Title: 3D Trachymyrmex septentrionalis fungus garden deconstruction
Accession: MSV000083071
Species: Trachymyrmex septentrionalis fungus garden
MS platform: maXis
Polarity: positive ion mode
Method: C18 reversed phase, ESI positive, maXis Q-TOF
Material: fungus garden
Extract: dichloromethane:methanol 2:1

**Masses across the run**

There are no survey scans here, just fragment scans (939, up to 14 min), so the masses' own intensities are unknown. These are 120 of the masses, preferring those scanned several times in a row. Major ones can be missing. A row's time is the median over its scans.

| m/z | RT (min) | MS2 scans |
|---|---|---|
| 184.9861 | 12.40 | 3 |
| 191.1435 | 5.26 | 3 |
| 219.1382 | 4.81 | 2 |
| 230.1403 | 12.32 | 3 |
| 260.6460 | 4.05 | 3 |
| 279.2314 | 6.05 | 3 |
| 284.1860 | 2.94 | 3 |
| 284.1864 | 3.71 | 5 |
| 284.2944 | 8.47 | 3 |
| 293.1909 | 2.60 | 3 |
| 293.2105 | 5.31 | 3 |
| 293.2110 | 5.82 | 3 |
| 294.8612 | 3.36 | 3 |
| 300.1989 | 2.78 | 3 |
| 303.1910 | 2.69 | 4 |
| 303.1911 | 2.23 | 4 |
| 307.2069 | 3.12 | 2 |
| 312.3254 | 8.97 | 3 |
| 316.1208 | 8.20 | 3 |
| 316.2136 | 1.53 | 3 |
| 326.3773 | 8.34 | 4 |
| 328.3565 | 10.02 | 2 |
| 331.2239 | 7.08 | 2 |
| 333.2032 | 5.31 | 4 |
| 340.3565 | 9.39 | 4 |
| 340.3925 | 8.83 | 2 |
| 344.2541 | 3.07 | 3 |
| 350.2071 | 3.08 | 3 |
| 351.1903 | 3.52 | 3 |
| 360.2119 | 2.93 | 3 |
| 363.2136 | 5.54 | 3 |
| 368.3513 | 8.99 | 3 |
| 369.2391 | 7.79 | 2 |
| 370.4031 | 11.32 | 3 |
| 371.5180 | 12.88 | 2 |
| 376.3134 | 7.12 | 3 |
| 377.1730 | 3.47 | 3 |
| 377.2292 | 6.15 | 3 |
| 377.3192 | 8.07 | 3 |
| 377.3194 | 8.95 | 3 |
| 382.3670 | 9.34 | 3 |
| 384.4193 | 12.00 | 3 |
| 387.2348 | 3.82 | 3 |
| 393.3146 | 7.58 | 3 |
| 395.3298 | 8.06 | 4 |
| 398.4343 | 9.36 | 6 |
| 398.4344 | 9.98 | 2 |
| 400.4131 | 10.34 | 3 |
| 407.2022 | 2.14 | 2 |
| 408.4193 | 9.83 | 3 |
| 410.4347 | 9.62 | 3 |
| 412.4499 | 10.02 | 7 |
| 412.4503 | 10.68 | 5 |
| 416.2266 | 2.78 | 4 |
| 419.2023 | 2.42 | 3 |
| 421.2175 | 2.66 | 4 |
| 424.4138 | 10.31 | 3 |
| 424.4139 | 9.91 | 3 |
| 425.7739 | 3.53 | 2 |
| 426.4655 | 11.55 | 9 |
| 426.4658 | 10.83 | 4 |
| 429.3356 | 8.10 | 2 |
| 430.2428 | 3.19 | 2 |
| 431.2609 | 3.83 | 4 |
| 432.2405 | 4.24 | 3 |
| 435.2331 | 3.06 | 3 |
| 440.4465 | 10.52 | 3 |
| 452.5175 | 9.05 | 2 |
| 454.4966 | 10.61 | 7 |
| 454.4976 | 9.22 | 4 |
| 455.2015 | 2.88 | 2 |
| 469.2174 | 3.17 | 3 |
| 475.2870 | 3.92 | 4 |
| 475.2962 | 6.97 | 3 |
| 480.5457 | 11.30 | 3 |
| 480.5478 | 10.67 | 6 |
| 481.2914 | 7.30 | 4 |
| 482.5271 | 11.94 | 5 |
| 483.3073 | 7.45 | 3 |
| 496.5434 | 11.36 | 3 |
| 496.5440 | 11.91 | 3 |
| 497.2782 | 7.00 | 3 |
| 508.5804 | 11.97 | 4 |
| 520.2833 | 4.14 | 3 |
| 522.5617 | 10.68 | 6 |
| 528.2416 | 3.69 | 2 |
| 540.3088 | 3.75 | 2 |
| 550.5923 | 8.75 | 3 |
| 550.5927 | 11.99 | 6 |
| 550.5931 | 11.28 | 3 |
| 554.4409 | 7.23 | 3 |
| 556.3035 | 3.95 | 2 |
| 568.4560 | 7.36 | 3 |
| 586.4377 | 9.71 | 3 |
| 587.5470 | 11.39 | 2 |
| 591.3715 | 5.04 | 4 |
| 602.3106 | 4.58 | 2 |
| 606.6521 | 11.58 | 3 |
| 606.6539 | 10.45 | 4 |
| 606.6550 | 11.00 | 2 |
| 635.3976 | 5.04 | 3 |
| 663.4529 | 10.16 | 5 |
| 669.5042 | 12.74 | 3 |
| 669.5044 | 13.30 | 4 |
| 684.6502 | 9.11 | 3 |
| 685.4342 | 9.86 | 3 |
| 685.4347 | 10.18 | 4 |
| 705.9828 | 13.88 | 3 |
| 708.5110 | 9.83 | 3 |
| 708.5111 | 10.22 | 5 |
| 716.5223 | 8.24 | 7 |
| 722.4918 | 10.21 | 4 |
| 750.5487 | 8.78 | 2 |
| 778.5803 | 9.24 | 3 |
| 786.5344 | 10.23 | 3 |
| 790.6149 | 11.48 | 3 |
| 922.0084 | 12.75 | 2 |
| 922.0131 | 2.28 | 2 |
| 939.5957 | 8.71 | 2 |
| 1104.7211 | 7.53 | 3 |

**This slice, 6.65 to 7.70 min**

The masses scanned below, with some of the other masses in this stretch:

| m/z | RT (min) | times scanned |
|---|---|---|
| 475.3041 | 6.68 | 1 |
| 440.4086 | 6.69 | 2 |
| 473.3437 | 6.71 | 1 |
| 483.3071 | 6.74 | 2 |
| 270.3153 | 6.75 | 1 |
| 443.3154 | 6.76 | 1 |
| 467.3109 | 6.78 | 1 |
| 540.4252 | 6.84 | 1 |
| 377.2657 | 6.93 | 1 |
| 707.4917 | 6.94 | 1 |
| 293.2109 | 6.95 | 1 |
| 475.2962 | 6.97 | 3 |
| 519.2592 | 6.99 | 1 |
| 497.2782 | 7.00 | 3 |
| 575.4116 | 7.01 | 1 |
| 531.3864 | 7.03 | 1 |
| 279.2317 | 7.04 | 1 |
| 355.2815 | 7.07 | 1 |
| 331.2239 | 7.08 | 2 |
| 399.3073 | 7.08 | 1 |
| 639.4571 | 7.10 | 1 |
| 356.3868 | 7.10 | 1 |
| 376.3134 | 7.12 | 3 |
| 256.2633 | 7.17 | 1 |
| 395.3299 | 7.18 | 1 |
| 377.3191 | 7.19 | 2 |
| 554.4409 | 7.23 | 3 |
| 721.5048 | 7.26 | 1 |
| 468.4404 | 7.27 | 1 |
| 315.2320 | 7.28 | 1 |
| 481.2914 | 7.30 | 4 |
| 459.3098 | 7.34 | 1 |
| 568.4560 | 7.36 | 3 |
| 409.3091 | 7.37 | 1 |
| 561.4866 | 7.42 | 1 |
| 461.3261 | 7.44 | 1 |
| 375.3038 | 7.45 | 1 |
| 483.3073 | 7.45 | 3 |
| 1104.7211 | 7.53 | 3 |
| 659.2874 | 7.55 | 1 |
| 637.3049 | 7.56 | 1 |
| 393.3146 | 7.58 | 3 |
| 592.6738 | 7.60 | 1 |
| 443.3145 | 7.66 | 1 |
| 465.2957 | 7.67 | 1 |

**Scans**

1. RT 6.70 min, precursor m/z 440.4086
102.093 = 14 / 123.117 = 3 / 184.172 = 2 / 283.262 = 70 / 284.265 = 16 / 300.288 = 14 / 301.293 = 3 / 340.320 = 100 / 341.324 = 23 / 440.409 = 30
C27H54NO3+; most likely C27H53NO3 as [M+H]+. No structure assigned. Likely class: Fatty Acyls.
Chance of each structure for C27H53NO3 [M+H]+:
- CCCCCCCCCCCCCCCC(=O)OCCN1C(C)(C)CC(O)CC1(C)C (in silico) 0.21
- something else 0.79
Annotated peaks:
- 440.409 precursor
- 340.320 C21H42NO2+ (loss of C6H12O)
- 283.262 C18H35O2+ (loss of C9H19NO)
- 102.093 C5H12NO+

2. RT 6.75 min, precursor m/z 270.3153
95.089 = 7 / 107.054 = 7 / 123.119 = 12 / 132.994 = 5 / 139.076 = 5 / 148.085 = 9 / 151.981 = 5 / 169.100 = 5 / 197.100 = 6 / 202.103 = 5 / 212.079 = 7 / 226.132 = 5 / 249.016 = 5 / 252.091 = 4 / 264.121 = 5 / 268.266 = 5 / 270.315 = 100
Ion formula probably C18H40N+.

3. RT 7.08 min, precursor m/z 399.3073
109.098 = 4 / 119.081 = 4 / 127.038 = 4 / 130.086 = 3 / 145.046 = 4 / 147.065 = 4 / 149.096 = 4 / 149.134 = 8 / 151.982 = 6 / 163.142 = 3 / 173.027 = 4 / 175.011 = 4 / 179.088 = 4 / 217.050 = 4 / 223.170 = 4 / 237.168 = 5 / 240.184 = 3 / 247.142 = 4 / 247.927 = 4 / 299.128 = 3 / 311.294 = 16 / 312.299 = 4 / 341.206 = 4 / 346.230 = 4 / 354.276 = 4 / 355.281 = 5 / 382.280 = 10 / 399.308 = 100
Low-mass fragments fit 149.134 C11H17+, 119.081 C4H11N2O2+.

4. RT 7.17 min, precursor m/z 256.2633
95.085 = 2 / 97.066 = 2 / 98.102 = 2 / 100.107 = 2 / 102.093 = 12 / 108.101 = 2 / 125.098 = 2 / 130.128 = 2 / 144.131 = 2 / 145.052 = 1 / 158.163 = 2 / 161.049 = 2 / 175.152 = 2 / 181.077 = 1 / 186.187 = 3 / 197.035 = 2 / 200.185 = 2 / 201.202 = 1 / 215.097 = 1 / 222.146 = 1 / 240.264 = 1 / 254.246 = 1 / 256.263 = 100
Ion formula probably C16H34NO+.

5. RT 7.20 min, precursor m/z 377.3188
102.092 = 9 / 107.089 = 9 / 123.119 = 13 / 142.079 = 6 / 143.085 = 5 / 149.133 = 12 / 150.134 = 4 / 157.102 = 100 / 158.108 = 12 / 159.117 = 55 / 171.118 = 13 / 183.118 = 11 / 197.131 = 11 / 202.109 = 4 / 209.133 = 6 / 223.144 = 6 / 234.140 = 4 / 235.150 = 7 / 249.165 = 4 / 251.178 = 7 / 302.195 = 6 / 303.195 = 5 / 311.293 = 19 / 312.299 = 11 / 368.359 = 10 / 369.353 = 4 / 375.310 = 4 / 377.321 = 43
Ion formula probably C28H41+. This scan alone may not settle the call.
Annotated peaks:
- 377.321 precursor
- 235.150 C18H19+ (loss of C10H22)
- 209.133 C16H17+ (loss of C12H24)
- 183.118 C14H15+ (loss of C14H26)
- 171.118 C13H15+
- 159.117 C12H15+
- 157.102 C12H13+
- 149.133 C11H17+
- 143.085 C11H11+

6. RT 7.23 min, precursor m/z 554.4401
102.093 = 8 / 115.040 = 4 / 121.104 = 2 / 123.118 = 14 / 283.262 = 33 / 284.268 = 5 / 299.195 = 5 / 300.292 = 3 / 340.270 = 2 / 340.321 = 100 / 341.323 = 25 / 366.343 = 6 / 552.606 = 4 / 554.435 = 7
Ion formula C32H60NO6+; adduct and structure open. Likely class: Fatty Acyls. This scan alone may not settle the call.
Annotated peaks:
- 340.321 C21H42NO2+
- 123.118 C9H15+
- 115.040 C5H7O3+

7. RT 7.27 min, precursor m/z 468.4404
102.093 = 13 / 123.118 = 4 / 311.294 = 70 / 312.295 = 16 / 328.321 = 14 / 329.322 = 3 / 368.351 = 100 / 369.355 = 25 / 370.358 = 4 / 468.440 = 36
[M+H]+ of C29H57NO3; a weak lead is CCCCCCCCCCCCCCCCCC(=O)OCCN1C(C)(C)CC(O)CC1(C)C or something close to it. Likely class: Fatty Acyls.
Annotated peaks:
- 468.440 precursor
- 368.351 C23H46NO2+ (loss of C6H12O)
- 328.321 C20H42NO2+ (loss of C9H16O)
- 311.294 C20H39O2+ (loss of C9H19NO)
- 123.118 C9H15+

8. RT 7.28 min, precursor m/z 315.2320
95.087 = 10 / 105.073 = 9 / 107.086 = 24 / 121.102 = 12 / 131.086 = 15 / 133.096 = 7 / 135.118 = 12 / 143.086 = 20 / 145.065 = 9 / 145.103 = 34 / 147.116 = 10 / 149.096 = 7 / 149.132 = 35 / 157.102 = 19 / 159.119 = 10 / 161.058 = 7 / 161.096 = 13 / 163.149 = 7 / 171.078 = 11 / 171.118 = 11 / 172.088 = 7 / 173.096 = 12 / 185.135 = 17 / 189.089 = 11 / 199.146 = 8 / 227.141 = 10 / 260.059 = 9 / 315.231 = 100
Ion formula C21H31O2+; adduct and structure open.
Annotated peaks:
- 315.231 precursor
- 173.096 C12H13O+ (loss of C9H18O)
- 172.088 C12H12O+•
- 171.118 C13H15+ (loss of C8H16O2)
- 163.149 C12H19+ (loss of C9H12O2)
- 161.096 C11H13O+ (loss of C10H18O)
- 157.102 C12H13+ (loss of C9H18O2)
- 149.132 C11H17+ (loss of C10H14O2)
- 149.096 C10H13O+ (loss of C11H18O)
- 147.116 C11H15+ (loss of C10H16O2)
- 145.103 C11H13+ (loss of C10H18O2)
- 145.065 C10H9O+ (loss of C11H22O)
- 143.086 C11H11+ (loss of C10H20O2)
- 135.118 C10H15+ (loss of C11H16O2)
- 131.086 C10H11+ (loss of C11H20O2)
- 121.102 C9H13+ (loss of C12H18O2)
- 107.086 C8H11+

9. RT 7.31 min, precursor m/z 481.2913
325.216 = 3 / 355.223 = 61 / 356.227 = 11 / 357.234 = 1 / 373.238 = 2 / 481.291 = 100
Ion formula probably C28H42NaO5+. This scan alone may not settle the call.

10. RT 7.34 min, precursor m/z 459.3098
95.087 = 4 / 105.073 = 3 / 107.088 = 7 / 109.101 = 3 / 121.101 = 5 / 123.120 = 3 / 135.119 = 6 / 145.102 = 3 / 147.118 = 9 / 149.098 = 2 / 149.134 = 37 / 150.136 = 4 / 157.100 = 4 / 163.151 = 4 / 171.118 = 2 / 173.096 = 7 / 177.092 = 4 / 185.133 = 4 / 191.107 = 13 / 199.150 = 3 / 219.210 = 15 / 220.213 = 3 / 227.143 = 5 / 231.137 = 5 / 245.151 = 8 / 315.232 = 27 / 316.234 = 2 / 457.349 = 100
Ion formula C28H43O5+; adduct and structure open. This scan alone may not settle the call.

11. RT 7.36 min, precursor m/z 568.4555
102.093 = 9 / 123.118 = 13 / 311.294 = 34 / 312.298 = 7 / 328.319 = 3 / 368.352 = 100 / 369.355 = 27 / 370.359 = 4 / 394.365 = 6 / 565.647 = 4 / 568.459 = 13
C33H62NO6+; most likely C33H61NO6 as [M+H]+. No structure assigned. This scan alone may not settle the call.
Chance of each structure for C33H61NO6 [M+H]+:
- CCCCCCCCCCCCCCCCCC(=O)OCCN1C(C)(C)CC(OC(=O)CCC(=O)O)CC1(C)C (in silico) 0.18
- something else 0.82
Annotated peaks:
- 568.459 precursor
- 368.352 C23H46NO2+
- 311.294 C20H39O2+
- 102.093 C5H12NO+

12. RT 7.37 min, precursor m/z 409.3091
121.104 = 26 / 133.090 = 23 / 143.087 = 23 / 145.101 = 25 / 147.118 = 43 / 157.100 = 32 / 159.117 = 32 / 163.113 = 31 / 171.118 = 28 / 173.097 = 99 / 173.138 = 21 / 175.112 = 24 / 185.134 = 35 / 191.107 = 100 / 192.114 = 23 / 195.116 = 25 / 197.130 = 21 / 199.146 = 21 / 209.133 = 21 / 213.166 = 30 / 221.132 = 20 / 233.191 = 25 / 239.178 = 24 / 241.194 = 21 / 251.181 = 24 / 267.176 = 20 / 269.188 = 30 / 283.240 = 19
Ion formula probably C28H41O2+.
Annotated peaks:
- 267.176 C19H23O+ (loss of C9H18O)
- 251.181 C19H23+ (loss of C9H18O2)
- 241.194 C18H25+ (loss of C10H16O2)
- 233.191 C16H25O+ (loss of C12H16O)
- 221.132 C17H17+ (loss of C11H24O2)
- 209.133 C16H17+
- 195.116 C15H15+
- 192.114 C12H16O2+•
- 191.107 C12H15O2+
- 185.134 C14H17+
- 175.112 C12H15O+
- 173.097 C12H13O+
- 171.118 C13H15+
- 163.113 C11H15O+
- 159.117 C12H15+
- 147.118 C11H15+
- 145.101 C11H13+
- 143.087 C11H11+

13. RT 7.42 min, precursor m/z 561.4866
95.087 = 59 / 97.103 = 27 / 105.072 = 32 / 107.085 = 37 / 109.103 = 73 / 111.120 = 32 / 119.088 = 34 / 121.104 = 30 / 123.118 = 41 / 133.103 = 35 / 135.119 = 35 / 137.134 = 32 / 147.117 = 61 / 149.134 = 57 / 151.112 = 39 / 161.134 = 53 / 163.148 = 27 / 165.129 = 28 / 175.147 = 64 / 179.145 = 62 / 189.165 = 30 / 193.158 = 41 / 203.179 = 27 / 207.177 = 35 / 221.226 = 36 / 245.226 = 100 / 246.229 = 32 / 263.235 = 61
Ion formula C36H65O4+; adduct and structure open.

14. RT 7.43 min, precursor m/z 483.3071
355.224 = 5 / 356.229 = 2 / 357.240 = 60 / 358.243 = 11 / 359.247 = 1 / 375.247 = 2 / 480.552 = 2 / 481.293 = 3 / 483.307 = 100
Ion formula probably C28H44NaO5+.
Chance of each structure for C28H44O5 [M+Na]+:
- Chaxine D, CC(C)C(C)CCC(C)C1CCC2C(=CC(=O)OC3(C)CCC(O)CC3=O)C(=O)CCC21C 0.23
- something else 0.77
Annotated peaks:
- 483.307 precursor
- 357.240 C21H34NaO3+ (loss of C7H10O2)
- 355.224 C21H32NaO3+ (loss of C7H12O2)

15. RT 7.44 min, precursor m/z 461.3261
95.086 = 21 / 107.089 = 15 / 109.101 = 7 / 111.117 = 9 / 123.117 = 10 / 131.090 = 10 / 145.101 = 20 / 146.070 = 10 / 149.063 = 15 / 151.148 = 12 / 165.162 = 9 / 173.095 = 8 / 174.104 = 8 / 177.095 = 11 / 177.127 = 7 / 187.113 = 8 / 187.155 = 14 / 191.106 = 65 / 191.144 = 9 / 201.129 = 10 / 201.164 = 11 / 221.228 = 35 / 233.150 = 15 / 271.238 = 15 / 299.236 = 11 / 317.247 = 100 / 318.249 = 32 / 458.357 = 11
Ion formula probably C28H45O5+. This scan alone may not settle the call.
Chance of each structure for C28H44O5 [M+H]+:
- Chaxine D, CC(C)C(C)CCC(C)C1CCC2C(=CC(=O)OC3(C)CCC(O)CC3=O)C(=O)CCC21C 0.14
- C=C(CC(O)C(C)C1CCC2(O)C3=CC(=O)C4CC(O)C(O)CC4(C)C3CCC12C)C(C)C 0.07
- something else 0.79
Annotated peaks:
- 317.247 C21H33O2+ (loss of C7H12O3)
- 299.236 C21H31O+ (loss of C7H14O4)
- 221.228 C16H29+
- 201.164 C15H21+
- 201.129 C14H17O+
- 191.144 C13H19O+
- 191.106 C12H15O2+
- 187.113 C13H15O+
- 151.148 C11H19+
- 145.101 C11H13+
- 123.117 C9H15+
- 111.117 C8H15+
- 109.101 C8H13+
- 95.086 C7H11+

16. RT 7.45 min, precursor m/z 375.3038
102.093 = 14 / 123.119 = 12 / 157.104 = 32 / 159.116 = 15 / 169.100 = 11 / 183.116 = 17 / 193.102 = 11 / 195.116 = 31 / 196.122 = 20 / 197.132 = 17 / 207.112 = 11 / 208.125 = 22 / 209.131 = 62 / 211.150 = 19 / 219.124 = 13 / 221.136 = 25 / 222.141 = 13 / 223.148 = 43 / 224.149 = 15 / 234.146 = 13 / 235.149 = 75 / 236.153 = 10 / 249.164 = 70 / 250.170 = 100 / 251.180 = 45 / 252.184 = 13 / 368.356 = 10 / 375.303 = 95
No confident match or formula.

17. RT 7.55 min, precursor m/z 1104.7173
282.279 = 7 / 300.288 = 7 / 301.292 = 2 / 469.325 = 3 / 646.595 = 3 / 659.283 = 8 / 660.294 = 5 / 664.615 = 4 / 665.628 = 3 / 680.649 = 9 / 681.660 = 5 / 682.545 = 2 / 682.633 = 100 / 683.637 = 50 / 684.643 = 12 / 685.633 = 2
[M+H]+ of C54H106NO19P; a weak lead is MIPC-D (C24), CCCCCCCCCCCCCCCCCCCCCC(O)C(O)C(=O)NC(COP(=O)(O)OC1C(O)C(O)C(O)C(O)C1OC1OC(CO)C(O)C(O)C1O)C(O)C(O)CCCCCCCCCCCCCC or something close to it.
Chance of each structure for C54H106NO19P [M+H]+:
- MIPC-D (C24), CCCCCCCCCCCCCCCCCCCCCC(O)C(O)C(=O)NC(COP(=O)(O)OC1C(O)C(O)C(O)C(O)C1OC1OC(CO)C(O)C(O)C1O)C(O)C(O)CCCCCCCCCCCCCC 0.16
- something else 0.84
Annotated peaks:
- 682.633 C42H84NO5+
- 282.279 C18H36NO+

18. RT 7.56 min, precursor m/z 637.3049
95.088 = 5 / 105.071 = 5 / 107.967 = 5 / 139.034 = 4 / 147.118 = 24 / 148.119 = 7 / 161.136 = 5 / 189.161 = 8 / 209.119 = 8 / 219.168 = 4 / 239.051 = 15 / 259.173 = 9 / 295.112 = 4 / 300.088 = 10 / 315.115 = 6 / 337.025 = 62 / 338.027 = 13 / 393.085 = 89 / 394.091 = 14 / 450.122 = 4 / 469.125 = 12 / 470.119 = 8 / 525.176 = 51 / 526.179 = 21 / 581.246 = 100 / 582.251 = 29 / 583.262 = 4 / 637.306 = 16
Ion formula probably C33H51O8P2+.
Chance of each structure for C33H50O8P2 [M+H]+:
- CC(C)(C)c1ccc(OP2(=O)OCC3(CO2)COP(=O)(Oc2ccc(C(C)(C)C)cc2C(C)(C)C)OC3)c(C(C)(C)C)c1 0.47
- something else 0.53
Annotated peaks:
- 637.306 precursor
- 581.246 C29H43O8P2+ (loss of C4H8)
- 393.085 C15H23O8P2+
- 209.119 C12H17O3+
- 147.118 C11H15+
- 105.071 C8H9+

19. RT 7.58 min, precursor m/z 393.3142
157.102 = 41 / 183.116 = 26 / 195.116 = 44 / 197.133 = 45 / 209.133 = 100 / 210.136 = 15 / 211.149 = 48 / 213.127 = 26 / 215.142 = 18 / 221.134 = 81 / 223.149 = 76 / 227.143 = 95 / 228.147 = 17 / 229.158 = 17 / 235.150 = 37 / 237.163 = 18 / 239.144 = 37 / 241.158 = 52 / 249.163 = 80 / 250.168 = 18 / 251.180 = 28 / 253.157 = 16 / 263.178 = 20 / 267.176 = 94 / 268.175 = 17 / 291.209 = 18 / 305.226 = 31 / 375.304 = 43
Ion formula probably C28H41O+.
Annotated peaks:
- 375.304 C28H39+ (loss of H2O)
- 305.226 C23H29+ (loss of C5H12O)
- 267.176 C19H23O+ (loss of C9H18)
- 251.180 C19H23+ (loss of C9H18O)
- 249.163 C19H21+ (loss of C9H20O)
- 241.158 C17H21O+ (loss of C11H20)
- 239.144 C17H19O+ (loss of C11H22)
- 237.163 C18H21+ (loss of C10H20O)
- 235.150 C18H19+ (loss of C10H22O)
- 229.158 C16H21O+ (loss of C12H20)
- 227.143 C16H19O+ (loss of C12H22)
- 223.149 C17H19+ (loss of C11H22O)
- 221.134 C17H17+ (loss of C11H24O)
- 213.127 C15H17O+ (loss of C13H24)
- 211.149 C16H19+ (loss of C12H22O)
- 209.133 C16H17+ (loss of C12H24O)
- 197.133 C15H17+ (loss of C13H24O)
- 183.116 C14H15+
- 157.102 C12H13+

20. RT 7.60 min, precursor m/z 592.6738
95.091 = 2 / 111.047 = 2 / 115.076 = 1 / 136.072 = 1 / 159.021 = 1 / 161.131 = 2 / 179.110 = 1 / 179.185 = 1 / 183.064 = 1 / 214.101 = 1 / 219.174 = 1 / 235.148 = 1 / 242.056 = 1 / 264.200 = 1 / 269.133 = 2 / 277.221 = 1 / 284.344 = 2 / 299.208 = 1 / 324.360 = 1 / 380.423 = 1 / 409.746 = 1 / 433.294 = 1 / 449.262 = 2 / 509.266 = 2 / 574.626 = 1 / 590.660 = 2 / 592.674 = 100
Ion formula probably C41H86N+.

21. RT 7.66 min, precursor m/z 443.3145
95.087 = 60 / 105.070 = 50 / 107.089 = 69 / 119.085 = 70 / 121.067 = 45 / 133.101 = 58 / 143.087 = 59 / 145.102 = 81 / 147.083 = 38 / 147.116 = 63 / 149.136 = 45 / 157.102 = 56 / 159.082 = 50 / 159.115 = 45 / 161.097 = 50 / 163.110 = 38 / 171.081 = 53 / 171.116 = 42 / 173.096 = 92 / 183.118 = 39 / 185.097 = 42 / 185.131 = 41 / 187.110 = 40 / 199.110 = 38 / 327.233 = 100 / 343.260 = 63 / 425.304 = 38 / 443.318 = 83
Ion formula C28H43O4+; adduct and structure open.
Annotated peaks:
- 443.318 precursor
- 327.233 C22H31O2+ (loss of C6H12O2)
- 185.097 C13H13O+
- 183.118 C14H15+
- 173.096 C12H13O+
- 171.116 C13H15+
- 171.081 C12H11O+
- 161.097 C11H13O+
- 159.082 C11H11O+
- 157.102 C12H13+
- 145.102 C11H13+
- 133.101 C10H13+
- 119.085 C9H11+
- 105.070 C8H9+

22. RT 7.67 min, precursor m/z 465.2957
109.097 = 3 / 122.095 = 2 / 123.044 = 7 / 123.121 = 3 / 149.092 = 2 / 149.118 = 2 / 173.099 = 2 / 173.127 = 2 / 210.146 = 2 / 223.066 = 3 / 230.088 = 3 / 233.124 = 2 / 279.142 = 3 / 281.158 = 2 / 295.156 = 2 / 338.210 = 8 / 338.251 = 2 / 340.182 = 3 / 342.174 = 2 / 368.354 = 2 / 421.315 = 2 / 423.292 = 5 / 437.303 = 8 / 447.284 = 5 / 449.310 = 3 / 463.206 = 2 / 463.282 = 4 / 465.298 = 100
Ion formula probably C28H42NaO4+. Another ion of the same compound would help confirm this.

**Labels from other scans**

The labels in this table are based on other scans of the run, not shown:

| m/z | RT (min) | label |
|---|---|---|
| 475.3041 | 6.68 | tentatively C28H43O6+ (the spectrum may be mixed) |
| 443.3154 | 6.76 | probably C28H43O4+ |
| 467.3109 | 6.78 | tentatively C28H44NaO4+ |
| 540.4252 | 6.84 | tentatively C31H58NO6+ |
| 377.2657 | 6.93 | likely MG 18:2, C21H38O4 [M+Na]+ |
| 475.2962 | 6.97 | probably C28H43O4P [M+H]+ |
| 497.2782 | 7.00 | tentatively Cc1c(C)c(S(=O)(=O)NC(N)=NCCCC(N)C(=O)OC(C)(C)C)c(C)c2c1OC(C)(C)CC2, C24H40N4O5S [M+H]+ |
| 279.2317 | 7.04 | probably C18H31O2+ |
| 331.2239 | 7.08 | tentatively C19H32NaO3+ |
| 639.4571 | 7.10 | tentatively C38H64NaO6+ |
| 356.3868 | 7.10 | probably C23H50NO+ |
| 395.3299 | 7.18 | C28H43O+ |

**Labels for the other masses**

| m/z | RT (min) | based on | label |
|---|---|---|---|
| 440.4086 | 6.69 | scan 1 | probably C27H53NO3 [M+H]+ |
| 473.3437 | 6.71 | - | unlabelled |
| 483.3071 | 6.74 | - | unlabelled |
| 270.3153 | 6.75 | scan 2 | tentatively C18H40N+ |
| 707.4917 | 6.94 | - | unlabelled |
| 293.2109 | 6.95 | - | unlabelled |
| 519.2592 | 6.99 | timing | probably [M+Na]+ of the molecule that gives 497.2782 (C24H40N4O5S) |
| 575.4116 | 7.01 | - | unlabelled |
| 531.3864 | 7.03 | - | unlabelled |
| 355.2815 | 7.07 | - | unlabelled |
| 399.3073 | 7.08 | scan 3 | unlabelled |
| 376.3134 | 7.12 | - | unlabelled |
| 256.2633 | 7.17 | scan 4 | tentatively C16H34NO+ |
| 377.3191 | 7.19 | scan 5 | tentatively C28H41+ |
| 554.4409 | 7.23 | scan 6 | probably C32H60NO6+ |
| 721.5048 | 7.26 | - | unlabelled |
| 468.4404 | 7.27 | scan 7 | tentatively CCCCCCCCCCCCCCCCCC(=O)OCCN1C(C)(C)CC(O)CC1(C)C or an isomer, C29H57NO3 [M+H]+, usually a lab contaminant |
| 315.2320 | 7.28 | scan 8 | C21H31O2+ |
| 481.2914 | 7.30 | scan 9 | tentatively C28H42NaO5+ |
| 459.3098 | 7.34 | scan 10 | probably C28H43O5+ |
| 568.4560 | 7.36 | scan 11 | probably C33H61NO6 [M+H]+ |
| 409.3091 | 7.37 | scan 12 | tentatively C28H41O2+ |
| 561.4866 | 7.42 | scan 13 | probably C36H65O4+ |
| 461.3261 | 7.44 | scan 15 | tentatively C28H45O5+ |
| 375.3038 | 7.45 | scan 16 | unlabelled |
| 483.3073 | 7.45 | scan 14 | tentatively C28H44NaO5+ |
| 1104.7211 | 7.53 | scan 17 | tentatively MIPC-D (C24) or an isomer, C54H106NO19P [M+H]+ |
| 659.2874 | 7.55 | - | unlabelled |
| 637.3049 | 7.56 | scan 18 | tentatively C33H51O8P2+ |
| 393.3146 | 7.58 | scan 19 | tentatively C28H41O+ |
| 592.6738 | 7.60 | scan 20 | tentatively C41H86N+ |
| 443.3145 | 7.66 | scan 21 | C28H43O4+ |
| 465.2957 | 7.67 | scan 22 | tentatively C28H42NaO4+ |

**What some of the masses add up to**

- At 7.00 min, 2 masses probably come from one molecule, tentatively Cc1c(C)c(S(=O)(=O)NC(N)=NCCCC(N)C(=O)OC(C)(C)C)c(C)c2c1OC(C)(C)CC2 (C24H40N4O5S): 497.2782 [M+H]+ and 519.2592 [M+Na]+.